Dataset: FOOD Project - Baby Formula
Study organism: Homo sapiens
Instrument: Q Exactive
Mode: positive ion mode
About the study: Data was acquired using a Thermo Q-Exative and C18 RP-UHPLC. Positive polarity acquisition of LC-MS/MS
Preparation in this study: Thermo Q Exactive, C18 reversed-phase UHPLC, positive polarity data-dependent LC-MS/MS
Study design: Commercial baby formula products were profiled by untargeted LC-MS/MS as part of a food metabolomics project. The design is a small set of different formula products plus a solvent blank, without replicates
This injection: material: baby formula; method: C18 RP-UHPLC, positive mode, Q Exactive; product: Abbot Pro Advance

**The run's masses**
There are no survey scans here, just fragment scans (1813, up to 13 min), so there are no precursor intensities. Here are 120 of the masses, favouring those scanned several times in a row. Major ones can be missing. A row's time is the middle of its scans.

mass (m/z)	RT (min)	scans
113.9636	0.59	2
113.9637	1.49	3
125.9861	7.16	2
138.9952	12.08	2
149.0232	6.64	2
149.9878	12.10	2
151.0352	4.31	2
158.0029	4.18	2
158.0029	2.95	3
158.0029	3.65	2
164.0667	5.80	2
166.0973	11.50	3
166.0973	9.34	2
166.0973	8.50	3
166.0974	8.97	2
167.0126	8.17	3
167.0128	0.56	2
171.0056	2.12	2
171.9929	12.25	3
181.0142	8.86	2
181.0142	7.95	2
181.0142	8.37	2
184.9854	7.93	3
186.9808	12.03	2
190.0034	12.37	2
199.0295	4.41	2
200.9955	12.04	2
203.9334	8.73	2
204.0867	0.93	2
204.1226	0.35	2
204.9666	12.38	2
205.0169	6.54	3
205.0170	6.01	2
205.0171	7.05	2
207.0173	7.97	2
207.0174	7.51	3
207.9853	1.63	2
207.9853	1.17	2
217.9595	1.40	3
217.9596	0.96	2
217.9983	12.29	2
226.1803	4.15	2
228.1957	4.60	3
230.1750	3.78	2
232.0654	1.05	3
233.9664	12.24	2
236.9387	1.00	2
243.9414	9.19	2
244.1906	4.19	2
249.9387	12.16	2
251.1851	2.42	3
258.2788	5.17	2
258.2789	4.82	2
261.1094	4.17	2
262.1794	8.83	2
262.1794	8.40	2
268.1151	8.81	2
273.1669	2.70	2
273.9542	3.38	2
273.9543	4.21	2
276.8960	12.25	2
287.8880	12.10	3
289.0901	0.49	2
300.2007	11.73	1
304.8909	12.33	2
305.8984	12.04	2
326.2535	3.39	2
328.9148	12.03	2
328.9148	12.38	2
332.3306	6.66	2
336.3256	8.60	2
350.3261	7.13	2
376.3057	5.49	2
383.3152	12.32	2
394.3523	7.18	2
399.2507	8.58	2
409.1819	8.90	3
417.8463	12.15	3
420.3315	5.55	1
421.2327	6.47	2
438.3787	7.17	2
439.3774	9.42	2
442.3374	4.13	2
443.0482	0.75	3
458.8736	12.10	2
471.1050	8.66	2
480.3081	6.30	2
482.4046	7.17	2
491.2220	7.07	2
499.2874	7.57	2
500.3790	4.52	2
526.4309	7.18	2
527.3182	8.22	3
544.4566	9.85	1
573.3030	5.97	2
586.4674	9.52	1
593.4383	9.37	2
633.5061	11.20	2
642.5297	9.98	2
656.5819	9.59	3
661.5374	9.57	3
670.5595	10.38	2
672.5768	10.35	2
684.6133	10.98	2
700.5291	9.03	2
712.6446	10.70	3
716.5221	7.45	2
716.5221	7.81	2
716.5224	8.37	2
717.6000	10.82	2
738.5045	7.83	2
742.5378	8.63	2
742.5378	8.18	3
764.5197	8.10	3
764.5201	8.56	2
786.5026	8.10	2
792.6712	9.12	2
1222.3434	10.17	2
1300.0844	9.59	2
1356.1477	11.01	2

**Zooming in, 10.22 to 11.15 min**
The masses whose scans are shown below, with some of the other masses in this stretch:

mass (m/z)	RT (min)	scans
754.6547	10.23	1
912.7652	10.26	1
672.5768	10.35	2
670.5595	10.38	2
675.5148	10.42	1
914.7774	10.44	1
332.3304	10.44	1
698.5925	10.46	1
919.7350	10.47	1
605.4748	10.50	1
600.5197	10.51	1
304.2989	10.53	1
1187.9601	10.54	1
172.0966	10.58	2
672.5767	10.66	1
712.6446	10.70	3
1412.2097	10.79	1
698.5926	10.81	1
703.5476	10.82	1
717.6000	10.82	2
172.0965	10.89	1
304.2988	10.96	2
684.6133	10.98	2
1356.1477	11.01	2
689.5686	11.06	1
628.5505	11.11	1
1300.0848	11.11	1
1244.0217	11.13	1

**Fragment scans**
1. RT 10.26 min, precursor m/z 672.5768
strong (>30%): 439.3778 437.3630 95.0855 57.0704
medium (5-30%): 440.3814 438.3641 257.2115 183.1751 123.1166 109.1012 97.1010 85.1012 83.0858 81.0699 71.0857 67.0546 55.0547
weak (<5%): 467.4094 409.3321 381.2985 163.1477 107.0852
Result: Best ion formula, uncertain: C39H78NO7+.
Peak formulas, by exact mass: 467.4094 = C29H55O4+; 439.3778 = C27H51O4+; 257.2115 = C15H29O3+; 183.1751 = C12H23O+; 163.1477 = C12H19+; 123.1166 = C9H15+; 109.1012 = C8H13+; 107.0852 = C8H11+; 97.1010 = C7H13+; 95.0855 = C7H11+; 85.1012 = C6H13+; 83.0858 = C6H11+; 81.0699 = C6H9+; 71.0857 = C5H11+; 67.0546 = C5H7+; 57.0704 = C4H9+; 55.0547 = C4H7+

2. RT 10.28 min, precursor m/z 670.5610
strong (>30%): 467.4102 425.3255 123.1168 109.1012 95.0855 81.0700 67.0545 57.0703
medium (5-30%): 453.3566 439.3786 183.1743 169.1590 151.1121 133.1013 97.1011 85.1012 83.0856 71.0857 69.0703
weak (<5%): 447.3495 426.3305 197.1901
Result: Best ion formula, uncertain: C39H76NO7+.
Peak formulas, by exact mass: 467.4102 = C29H55O4+; 453.3566 = C27H49O5+; 439.3786 = C27H51O4+; 425.3255 = C25H45O5+; 183.1743 = C12H23O+; 169.1590 = C11H21O+; 151.1121 = C10H15O+; 133.1013 = C10H13+; 123.1168 = C9H15+; 109.1012 = C8H13+; 97.1011 = C7H13+; 95.0855 = C7H11+; 85.1012 = C6H13+; 83.0856 = C6H11+; 81.0700 = C6H9+; 71.0857 = C5H11+; 69.0703 = C5H9+; 67.0545 = C5H7+; 57.0703 = C4H9+

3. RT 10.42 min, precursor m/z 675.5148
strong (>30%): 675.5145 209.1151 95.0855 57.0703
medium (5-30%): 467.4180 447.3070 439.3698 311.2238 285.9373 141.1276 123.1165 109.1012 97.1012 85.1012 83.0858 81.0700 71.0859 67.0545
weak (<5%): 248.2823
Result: Low-mass fragments fit 141.1276 C9H17O+, 123.1165 C9H15+, 109.1012 C8H13+, 97.1012 C7H13+, 95.0855 C7H11+, 85.1012 C6H13+, 83.0858 C6H11+, 81.0700 C6H9+, 71.0859 C5H11+, 67.0545 C5H7+, 57.0703 C4H9+. No formula scored well. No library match.

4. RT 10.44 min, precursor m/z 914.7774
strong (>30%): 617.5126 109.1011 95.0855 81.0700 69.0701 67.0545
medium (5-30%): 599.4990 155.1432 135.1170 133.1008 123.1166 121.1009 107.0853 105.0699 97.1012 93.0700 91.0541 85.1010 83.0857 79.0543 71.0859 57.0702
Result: Best ion formula, uncertain: C57H104NO7+.
Peak formulas, by exact mass: 617.5126 = C39H69O5+; 155.1432 = C10H19O+; 135.1170 = C10H15+; 133.1008 = C10H13+; 123.1166 = C9H15+; 121.1009 = C9H13+; 109.1011 = C8H13+; 107.0853 = C8H11+; 105.0699 = C8H9+; 97.1012 = C7H13+; 95.0855 = C7H11+; 93.0700 = C7H9+; 91.0541 = C7H7+; 85.1010 = C6H13+; 83.0857 = C6H11+; 81.0700 = C6H9+; 79.0543 = C6H7+; 71.0859 = C5H11+; 69.0701 = C5H9+; 67.0545 = C5H7+; 57.0702 = C4H9+

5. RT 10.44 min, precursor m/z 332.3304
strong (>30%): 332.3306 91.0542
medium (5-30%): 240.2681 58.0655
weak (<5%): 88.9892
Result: Likely Benzyl-dimethyl-tetradecylammonium, CCCCCCCCCCCCCC[N+](C)(C)Cc1ccccc1 or a close isomer (C23H42N, [M]+).
Peak formulas, by exact mass: 332.3306 = C23H42N+ precursor; 240.2681 = C16H34N+ loss of C7H8; 91.0542 = C7H7+; 58.0655 = C3H8N+

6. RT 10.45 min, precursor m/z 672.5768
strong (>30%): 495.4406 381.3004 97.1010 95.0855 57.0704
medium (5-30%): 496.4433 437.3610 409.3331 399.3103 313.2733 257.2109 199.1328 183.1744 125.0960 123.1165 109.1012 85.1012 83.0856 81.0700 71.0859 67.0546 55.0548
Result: Best ion formula, uncertain: C39H78NO7+.
Peak formulas, by exact mass: 495.4406 = C31H59O4+; 399.3103 = C23H43O5+; 313.2733 = C19H37O3+; 257.2109 = C15H29O3+; 199.1328 = C11H19O3+; 183.1744 = C12H23O+; 125.0960 = C8H13O+; 123.1165 = C9H15+; 109.1012 = C8H13+; 97.1010 = C7H13+; 95.0855 = C7H11+; 85.1012 = C6H13+; 83.0856 = C6H11+; 81.0700 = C6H9+; 71.0859 = C5H11+; 67.0546 = C5H7+; 57.0704 = C4H9+; 55.0548 = C4H7+

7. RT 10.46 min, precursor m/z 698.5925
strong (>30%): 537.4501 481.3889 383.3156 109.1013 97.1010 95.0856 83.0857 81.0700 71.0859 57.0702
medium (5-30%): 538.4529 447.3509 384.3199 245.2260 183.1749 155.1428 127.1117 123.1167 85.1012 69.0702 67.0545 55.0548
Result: Best ion formula, uncertain: C41H80NO7+.
Peak formulas, by exact mass: 537.4501 = C33H61O5+; 481.3889 = C29H53O5+; 383.3156 = C23H43O4+; 245.2260 = C18H29+; 183.1749 = C12H23O+; 155.1428 = C10H19O+; 127.1117 = C8H15O+; 123.1167 = C9H15+; 109.1013 = C8H13+; 97.1010 = C7H13+; 95.0856 = C7H11+; 85.1012 = C6H13+; 83.0857 = C6H11+; 81.0700 = C6H9+; 71.0859 = C5H11+; 69.0702 = C5H9+; 67.0545 = C5H7+; 57.0702 = C4H9+; 55.0548 = C4H7+

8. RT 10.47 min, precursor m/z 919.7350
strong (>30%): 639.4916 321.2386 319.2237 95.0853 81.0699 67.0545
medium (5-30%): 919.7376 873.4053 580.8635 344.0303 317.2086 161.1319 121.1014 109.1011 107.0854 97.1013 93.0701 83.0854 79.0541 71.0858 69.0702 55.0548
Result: Best ion formula, uncertain: C57H100NaO7+.
Peak formulas, by exact mass: 919.7376 = C57H100NaO7+ precursor; 321.2386 = C18H34NaO3+; 319.2237 = C18H32NaO3+; 317.2086 = C18H30NaO3+; 161.1319 = C12H17+; 121.1014 = C9H13+; 109.1011 = C8H13+; 107.0854 = C8H11+; 97.1013 = C7H13+; 95.0853 = C7H11+; 93.0701 = C7H9+; 83.0854 = C6H11+; 81.0699 = C6H9+; 79.0541 = C6H7+; 71.0858 = C5H11+; 69.0702 = C5H9+; 67.0545 = C5H7+; 55.0548 = C4H7+

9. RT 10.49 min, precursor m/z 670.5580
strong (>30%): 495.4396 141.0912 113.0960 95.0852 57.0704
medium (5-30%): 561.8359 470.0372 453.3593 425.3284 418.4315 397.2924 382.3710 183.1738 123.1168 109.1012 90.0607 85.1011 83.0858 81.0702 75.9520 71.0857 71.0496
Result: Best ion formula, uncertain: C39H76NO7+.
Peak formulas, by exact mass: 495.4396 = C31H59O4+; 453.3593 = C27H49O5+; 183.1738 = C12H23O+; 141.0912 = C8H13O2+; 123.1168 = C9H15+; 113.0960 = C7H13O+; 109.1012 = C8H13+; 95.0852 = C7H11+; 85.1011 = C6H13+; 83.0858 = C6H11+; 81.0702 = C6H9+; 71.0857 = C5H11+; 71.0496 = C4H7O+; 57.0704 = C4H9+

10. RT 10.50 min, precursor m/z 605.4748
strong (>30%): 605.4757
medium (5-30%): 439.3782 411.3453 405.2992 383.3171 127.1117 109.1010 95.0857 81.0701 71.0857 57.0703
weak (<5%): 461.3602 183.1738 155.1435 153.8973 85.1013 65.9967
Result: Ion C35H66NaO6+, likely [M+Na]+ of C35H66O6; structure open.
Peak formulas, by exact mass: 605.4757 = C35H66NaO6+ precursor; 461.3602 = C27H50NaO4+; 439.3782 = C27H51O4+; 405.2992 = C23H42NaO4+; 383.3171 = C23H43O4+; 183.1738 = C12H23O+; 155.1435 = C10H19O+; 127.1117 = C8H15O+; 109.1010 = C8H13+; 95.0857 = C7H11+; 85.1013 = C6H13+; 81.0701 = C6H9+; 71.0857 = C5H11+; 57.0703 = C4H9+

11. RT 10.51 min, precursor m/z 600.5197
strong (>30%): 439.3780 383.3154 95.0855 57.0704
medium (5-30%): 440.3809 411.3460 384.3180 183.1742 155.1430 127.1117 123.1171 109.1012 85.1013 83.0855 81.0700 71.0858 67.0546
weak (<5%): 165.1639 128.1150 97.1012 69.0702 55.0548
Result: Appears at about the same time as scan 10, and the two masses fit one molecule, C35H66O6, as [M+Na]+ there and [M+NH4]+ here. triacylglycerol; TG 32:0; C35H66O6; [M+NH4]+. Sum composition; the individual chains are not resolved.
Peak formulas, by exact mass: 439.3780 = C27H51O4+; 411.3460 = C25H47O4+; 383.3154 = C23H43O4+; 183.1742 = C12H23O+; 155.1430 = C10H19O+; 127.1117 = C8H15O+; 123.1171 = C9H15+; 109.1012 = C8H13+; 97.1012 = C7H13+; 95.0855 = C7H11+; 85.1013 = C6H13+; 83.0855 = C6H11+; 81.0700 = C6H9+; 71.0858 = C5H11+; 67.0546 = C5H7+; 57.0704 = C4H9+; 55.0548 = C4H7+

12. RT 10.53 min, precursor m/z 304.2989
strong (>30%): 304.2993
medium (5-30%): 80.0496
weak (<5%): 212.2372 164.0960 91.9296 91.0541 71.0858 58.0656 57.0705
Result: [M]+ of C21H38N; a weak lead is Benzododecinium, CCCCCCCCCCCC[N+](C)(C)Cc1ccccc1 or something close to it.
Candidates for C21H38N [M]+, with the chance of each: Benzododecinium, CCCCCCCCCCCC[N+](C)(C)Cc1ccccc1, p=0.39; Cetylpyridinium, CCCCCCCCCCCCCCCC[n+]1ccccc1, p=0.06; none of these, p=0.55
Peak formulas, by exact mass: 304.2993 = C21H38N+ precursor; 212.2372 = C14H30N+ loss of C7H8; 91.0541 = C7H7+; 80.0496 = C5H6N+; 71.0858 = C5H11+; 57.0705 = C4H9+

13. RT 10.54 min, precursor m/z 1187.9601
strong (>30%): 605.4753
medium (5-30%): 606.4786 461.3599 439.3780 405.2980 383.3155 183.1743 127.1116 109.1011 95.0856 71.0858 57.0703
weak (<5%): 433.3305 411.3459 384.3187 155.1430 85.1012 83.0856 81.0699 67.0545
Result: Appears at about the same time as scan 11, and together they fit one molecule, C35H66O6, as [M+NH4]+ there and [2M+Na]+ here. That would make the ion C70H132NaO12+.

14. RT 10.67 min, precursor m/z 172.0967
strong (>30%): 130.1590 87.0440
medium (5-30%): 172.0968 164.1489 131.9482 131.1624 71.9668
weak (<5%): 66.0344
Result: Best ion formula, uncertain: C8H14NO3+.
Peak formulas, by exact mass: 172.0968 = C8H14NO3+ precursor; 87.0440 = C4H7O2+ loss of C4H7NO; 66.0344 = C4H4N+

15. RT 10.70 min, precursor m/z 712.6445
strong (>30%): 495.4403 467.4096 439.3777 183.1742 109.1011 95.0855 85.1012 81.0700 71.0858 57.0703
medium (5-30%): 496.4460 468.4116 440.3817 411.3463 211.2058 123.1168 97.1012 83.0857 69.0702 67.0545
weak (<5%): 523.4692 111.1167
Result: triacylglycerol; TG 40:0; C43H82O6; [M+NH4]+.
Peak formulas, by exact mass: 495.4403 = C31H59O4+; 467.4096 = C29H55O4+; 439.3777 = C27H51O4+; 411.3463 = C25H47O4+; 211.2058 = C14H27O+; 183.1742 = C12H23O+; 123.1168 = C9H15+; 109.1011 = C8H13+; 97.1012 = C7H13+; 95.0855 = C7H11+; 85.1012 = C6H13+; 83.0857 = C6H11+; 81.0700 = C6H9+; 71.0858 = C5H11+; 69.0702 = C5H9+; 67.0545 = C5H7+; 57.0703 = C4H9+

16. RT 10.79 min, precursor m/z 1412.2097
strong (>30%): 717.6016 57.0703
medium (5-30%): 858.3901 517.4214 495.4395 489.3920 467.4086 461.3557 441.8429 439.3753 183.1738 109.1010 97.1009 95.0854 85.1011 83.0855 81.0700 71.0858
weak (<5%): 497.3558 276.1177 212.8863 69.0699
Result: Ion formula C86H164NaO12+; adduct and structure open. Another ion of the same compound would help confirm this.
Peak formulas, by exact mass: 517.4214 = C31H58NaO4+; 439.3753 = C25H52NaO4+; 183.1738 = C12H23O+; 109.1010 = C8H13+; 97.1009 = C7H13+; 95.0854 = C7H11+; 85.1011 = C6H13+; 83.0855 = C6H11+; 81.0700 = C6H9+; 71.0858 = C5H11+; 69.0699 = C5H9+; 57.0703 = C4H9+

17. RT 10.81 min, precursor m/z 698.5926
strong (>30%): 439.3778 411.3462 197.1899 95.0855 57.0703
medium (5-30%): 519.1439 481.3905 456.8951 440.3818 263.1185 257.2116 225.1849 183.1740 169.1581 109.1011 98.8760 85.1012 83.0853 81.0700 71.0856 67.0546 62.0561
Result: Best ion formula, uncertain: C41H80NO7+.
Peak formulas, by exact mass: 481.3905 = C29H53O5+; 439.3778 = C27H51O4+; 411.3462 = C25H47O4+; 257.2116 = C15H29O3+; 225.1849 = C14H25O2+; 197.1899 = C13H25O+; 183.1740 = C12H23O+; 169.1581 = C11H21O+; 109.1011 = C8H13+; 95.0855 = C7H11+; 85.1012 = C6H13+; 83.0853 = C6H11+; 81.0700 = C6H9+; 71.0856 = C5H11+; 67.0546 = C5H7+; 57.0703 = C4H9+

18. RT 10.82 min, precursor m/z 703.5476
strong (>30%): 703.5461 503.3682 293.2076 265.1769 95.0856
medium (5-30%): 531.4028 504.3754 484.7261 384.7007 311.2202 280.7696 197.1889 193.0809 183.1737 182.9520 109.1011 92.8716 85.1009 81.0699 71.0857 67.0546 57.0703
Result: Best ion formula, uncertain: C41H76NaO7+.
Peak formulas, by exact mass: 703.5461 = C41H76NaO7+ precursor; 531.4028 = C31H56NaO5+; 503.3682 = C29H52NaO5+; 293.2076 = C16H30NaO3+; 265.1769 = C14H26NaO3+; 183.1737 = C12H23O+; 109.1011 = C8H13+; 95.0856 = C7H11+; 85.1009 = C6H13+; 81.0699 = C6H9+; 71.0857 = C5H11+; 67.0546 = C5H7+; 57.0703 = C4H9+

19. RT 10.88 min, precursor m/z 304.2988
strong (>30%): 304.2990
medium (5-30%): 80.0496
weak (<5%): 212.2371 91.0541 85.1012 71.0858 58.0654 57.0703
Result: [M]+ of C21H38N; a weak lead is Benzododecinium, CCCCCCCCCCCC[N+](C)(C)Cc1ccccc1 or something close to it.
Candidates for C21H38N [M]+, with the chance of each: Benzododecinium, CCCCCCCCCCCC[N+](C)(C)Cc1ccccc1, p=0.39; Cetylpyridinium, CCCCCCCCCCCCCCCC[n+]1ccccc1, p=0.06; none of these, p=0.55
Peak formulas, by exact mass: 304.2990 = C21H38N+ precursor; 212.2371 = C14H30N+ loss of C7H8; 91.0541 = C7H7+; 80.0496 = C5H6N+; 58.0654 = C3H8N+; 57.0703 = C4H9+

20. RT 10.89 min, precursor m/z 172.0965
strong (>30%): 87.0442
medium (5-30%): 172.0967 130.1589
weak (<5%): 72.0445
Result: Best ion formula, uncertain: C8H14NO3+.
Peak formulas, by exact mass: 172.0967 = C8H14NO3+ precursor; 87.0442 = C4H7O2+ loss of C4H7NO

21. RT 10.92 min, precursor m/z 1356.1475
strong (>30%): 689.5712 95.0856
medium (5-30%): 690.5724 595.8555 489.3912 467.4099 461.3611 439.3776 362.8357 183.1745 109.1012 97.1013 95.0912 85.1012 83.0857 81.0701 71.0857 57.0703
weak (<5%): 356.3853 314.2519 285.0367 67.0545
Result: Ion formula C82H156NaO12+; adduct and structure open. Class: Glycerolipids. Another ion of the same compound would help confirm this.
Peak formulas, by exact mass: 489.3912 = C29H54NaO4+; 467.4099 = C29H55O4+; 183.1745 = C12H23O+; 109.1012 = C8H13+; 97.1013 = C7H13+; 95.0856 = C7H11+; 85.1012 = C6H13+; 83.0857 = C6H11+; 81.0701 = C6H9+; 71.0857 = C5H11+; 67.0545 = C5H7+; 57.0703 = C4H9+

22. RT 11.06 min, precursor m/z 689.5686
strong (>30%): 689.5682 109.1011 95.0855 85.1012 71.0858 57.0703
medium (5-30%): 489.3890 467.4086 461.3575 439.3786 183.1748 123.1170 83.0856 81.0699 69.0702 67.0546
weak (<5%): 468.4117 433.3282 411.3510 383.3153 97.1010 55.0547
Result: Best ion formula, uncertain: C41H78NaO6+.
Peak formulas, by exact mass: 689.5682 = C41H78NaO6+ precursor; 489.3890 = C29H54NaO4+; 439.3786 = C27H51O4+; 433.3282 = C25H46NaO4+; 383.3153 = C23H43O4+; 183.1748 = C12H23O+; 123.1170 = C9H15+; 109.1011 = C8H13+; 97.1010 = C7H13+; 95.0855 = C7H11+; 85.1012 = C6H13+; 83.0856 = C6H11+; 81.0699 = C6H9+; 71.0858 = C5H11+; 69.0702 = C5H9+; 67.0546 = C5H7+; 57.0703 = C4H9+; 55.0547 = C4H7+

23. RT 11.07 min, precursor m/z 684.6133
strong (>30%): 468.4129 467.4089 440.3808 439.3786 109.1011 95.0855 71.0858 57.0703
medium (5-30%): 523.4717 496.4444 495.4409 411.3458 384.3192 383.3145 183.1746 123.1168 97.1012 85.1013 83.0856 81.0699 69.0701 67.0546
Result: Level 3: TG 38:0 | C41H78O6 | [M+NH4]+.
Peak formulas, by exact mass: 523.4717 = C33H63O4+; 495.4409 = C31H59O4+; 467.4089 = C29H55O4+; 439.3786 = C27H51O4+; 411.3458 = C25H47O4+; 383.3145 = C23H43O4+; 183.1746 = C12H23O+; 123.1168 = C9H15+; 109.1011 = C8H13+; 97.1012 = C7H13+; 95.0855 = C7H11+; 85.1013 = C6H13+; 83.0856 = C6H11+; 81.0699 = C6H9+; 71.0858 = C5H11+; 69.0701 = C5H9+; 67.0546 = C5H7+; 57.0703 = C4H9+

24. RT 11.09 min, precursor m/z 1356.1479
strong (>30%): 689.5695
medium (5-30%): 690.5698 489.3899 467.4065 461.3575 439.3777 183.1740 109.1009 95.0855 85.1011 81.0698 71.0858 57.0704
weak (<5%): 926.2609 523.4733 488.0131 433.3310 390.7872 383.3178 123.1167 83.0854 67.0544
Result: Appears at about the same time as scan 23, and together they fit one molecule, C41H78O6, as [M+NH4]+ there and [2M+Na]+ here. So this ion is probably C82H156NaO12+.

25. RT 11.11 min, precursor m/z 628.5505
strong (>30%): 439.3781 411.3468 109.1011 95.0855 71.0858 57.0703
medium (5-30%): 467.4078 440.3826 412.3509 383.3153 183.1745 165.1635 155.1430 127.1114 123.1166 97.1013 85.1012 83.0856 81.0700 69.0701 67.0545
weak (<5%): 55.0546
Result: triacylglycerol; TG 34:0; C37H70O6; [M+NH4]+.
Peak formulas, by exact mass: 467.4078 = C29H55O4+; 439.3781 = C27H51O4+; 411.3468 = C25H47O4+; 383.3153 = C23H43O4+; 183.1745 = C12H23O+; 165.1635 = C12H21+; 155.1430 = C10H19O+; 127.1114 = C8H15O+; 123.1166 = C9H15+; 109.1011 = C8H13+; 97.1013 = C7H13+; 95.0855 = C7H11+; 85.1012 = C6H13+; 83.0856 = C6H11+; 81.0700 = C6H9+; 71.0858 = C5H11+; 69.0701 = C5H9+; 67.0545 = C5H7+; 57.0703 = C4H9+

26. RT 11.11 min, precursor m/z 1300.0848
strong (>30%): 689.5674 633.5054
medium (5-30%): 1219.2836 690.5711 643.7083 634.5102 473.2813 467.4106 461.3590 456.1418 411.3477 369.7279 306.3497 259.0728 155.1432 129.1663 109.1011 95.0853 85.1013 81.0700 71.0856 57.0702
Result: Low-mass fragments fit 155.1432 C10H19O+, 109.1011 C8H13+, 95.0853 C7H11+, 85.1013 C6H13+, 81.0700 C6H9+, 71.0856 C5H11+, 57.0702 C4H9+. No formula scored well. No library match.

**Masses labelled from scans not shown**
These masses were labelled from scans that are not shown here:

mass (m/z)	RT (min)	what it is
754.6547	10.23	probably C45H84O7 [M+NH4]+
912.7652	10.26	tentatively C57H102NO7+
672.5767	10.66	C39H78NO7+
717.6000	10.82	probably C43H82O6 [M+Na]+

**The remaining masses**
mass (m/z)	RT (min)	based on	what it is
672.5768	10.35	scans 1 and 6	tentatively C39H78NO7+
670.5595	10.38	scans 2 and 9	tentatively C39H76NO7+
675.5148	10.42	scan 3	no label
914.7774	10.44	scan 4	tentatively C57H104NO7+
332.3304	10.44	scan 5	likely Benzyl-dimethyl-tetradecylammonium or an isomer, C23H42N [M]+, usually a lab contaminant
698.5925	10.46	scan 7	tentatively C41H80NO7+
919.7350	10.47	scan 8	tentatively C57H100NaO7+
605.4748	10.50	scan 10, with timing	probably [M+Na]+ of the molecule that gives 600.5197 (TG 32:0)
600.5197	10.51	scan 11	TG 32:0, C35H66O6 [M+NH4]+
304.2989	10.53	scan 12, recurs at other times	tentatively Benzododecinium or an isomer, C21H38N [M]+, usually a lab contaminant (perhaps background, or a peak's tail)
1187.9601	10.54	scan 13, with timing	probably [2M+Na]+ of the molecule that gives 600.5197 (TG 32:0)
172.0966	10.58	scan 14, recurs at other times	tentatively C8H14NO3+ (perhaps background, or a peak's tail)
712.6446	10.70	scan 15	TG 40:0, C43H82O6 [M+NH4]+
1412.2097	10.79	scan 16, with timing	probably [2M+Na]+ of the molecule that gives 717.6000 (C43H82O6)
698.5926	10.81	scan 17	tentatively C41H80NO7+
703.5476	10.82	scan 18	tentatively C41H76NaO7+
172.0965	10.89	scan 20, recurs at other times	tentatively C8H14NO3+ (perhaps background, or a peak's tail)
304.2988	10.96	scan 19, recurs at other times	tentatively Benzododecinium or an isomer, C21H38N [M]+, usually a lab contaminant (perhaps background, or a peak's tail)
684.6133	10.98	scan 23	TG 38:0, C41H78O6 [M+NH4]+
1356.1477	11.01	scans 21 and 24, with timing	probably [2M+Na]+ of the molecule that gives 684.6133 (TG 38:0)
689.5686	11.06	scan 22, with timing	probably [M+Na]+ of the molecule that gives 684.6133 (TG 38:0)
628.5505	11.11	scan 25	TG 34:0, C37H70O6 [M+NH4]+
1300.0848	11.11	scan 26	no label
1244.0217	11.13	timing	probably [2M+Na]+ of the molecule that gives 628.5505 (TG 34:0)

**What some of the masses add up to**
- At 10.51 min, 3 masses probably come from one molecule, TG 32:0 (C35H66O6): 600.5197 [M+NH4]+, 605.4748 [M+Na]+ and 1187.9601 [2M+Na]+.
- At 10.82 min, 2 masses probably come from one molecule, C43H82O6: 717.6000 [M+Na]+ and 1412.2097 [2M+Na]+.
- At 10.98 min, 3 masses probably come from one molecule, TG 38:0 (C41H78O6): 684.6133 [M+NH4]+, 689.5686 [M+Na]+ and 1356.1477 [2M+Na]+.
- At 11.11 min, 2 masses probably come from one molecule, TG 34:0 (C37H70O6): 628.5505 [M+NH4]+ and 1244.0217 [2M+Na]+.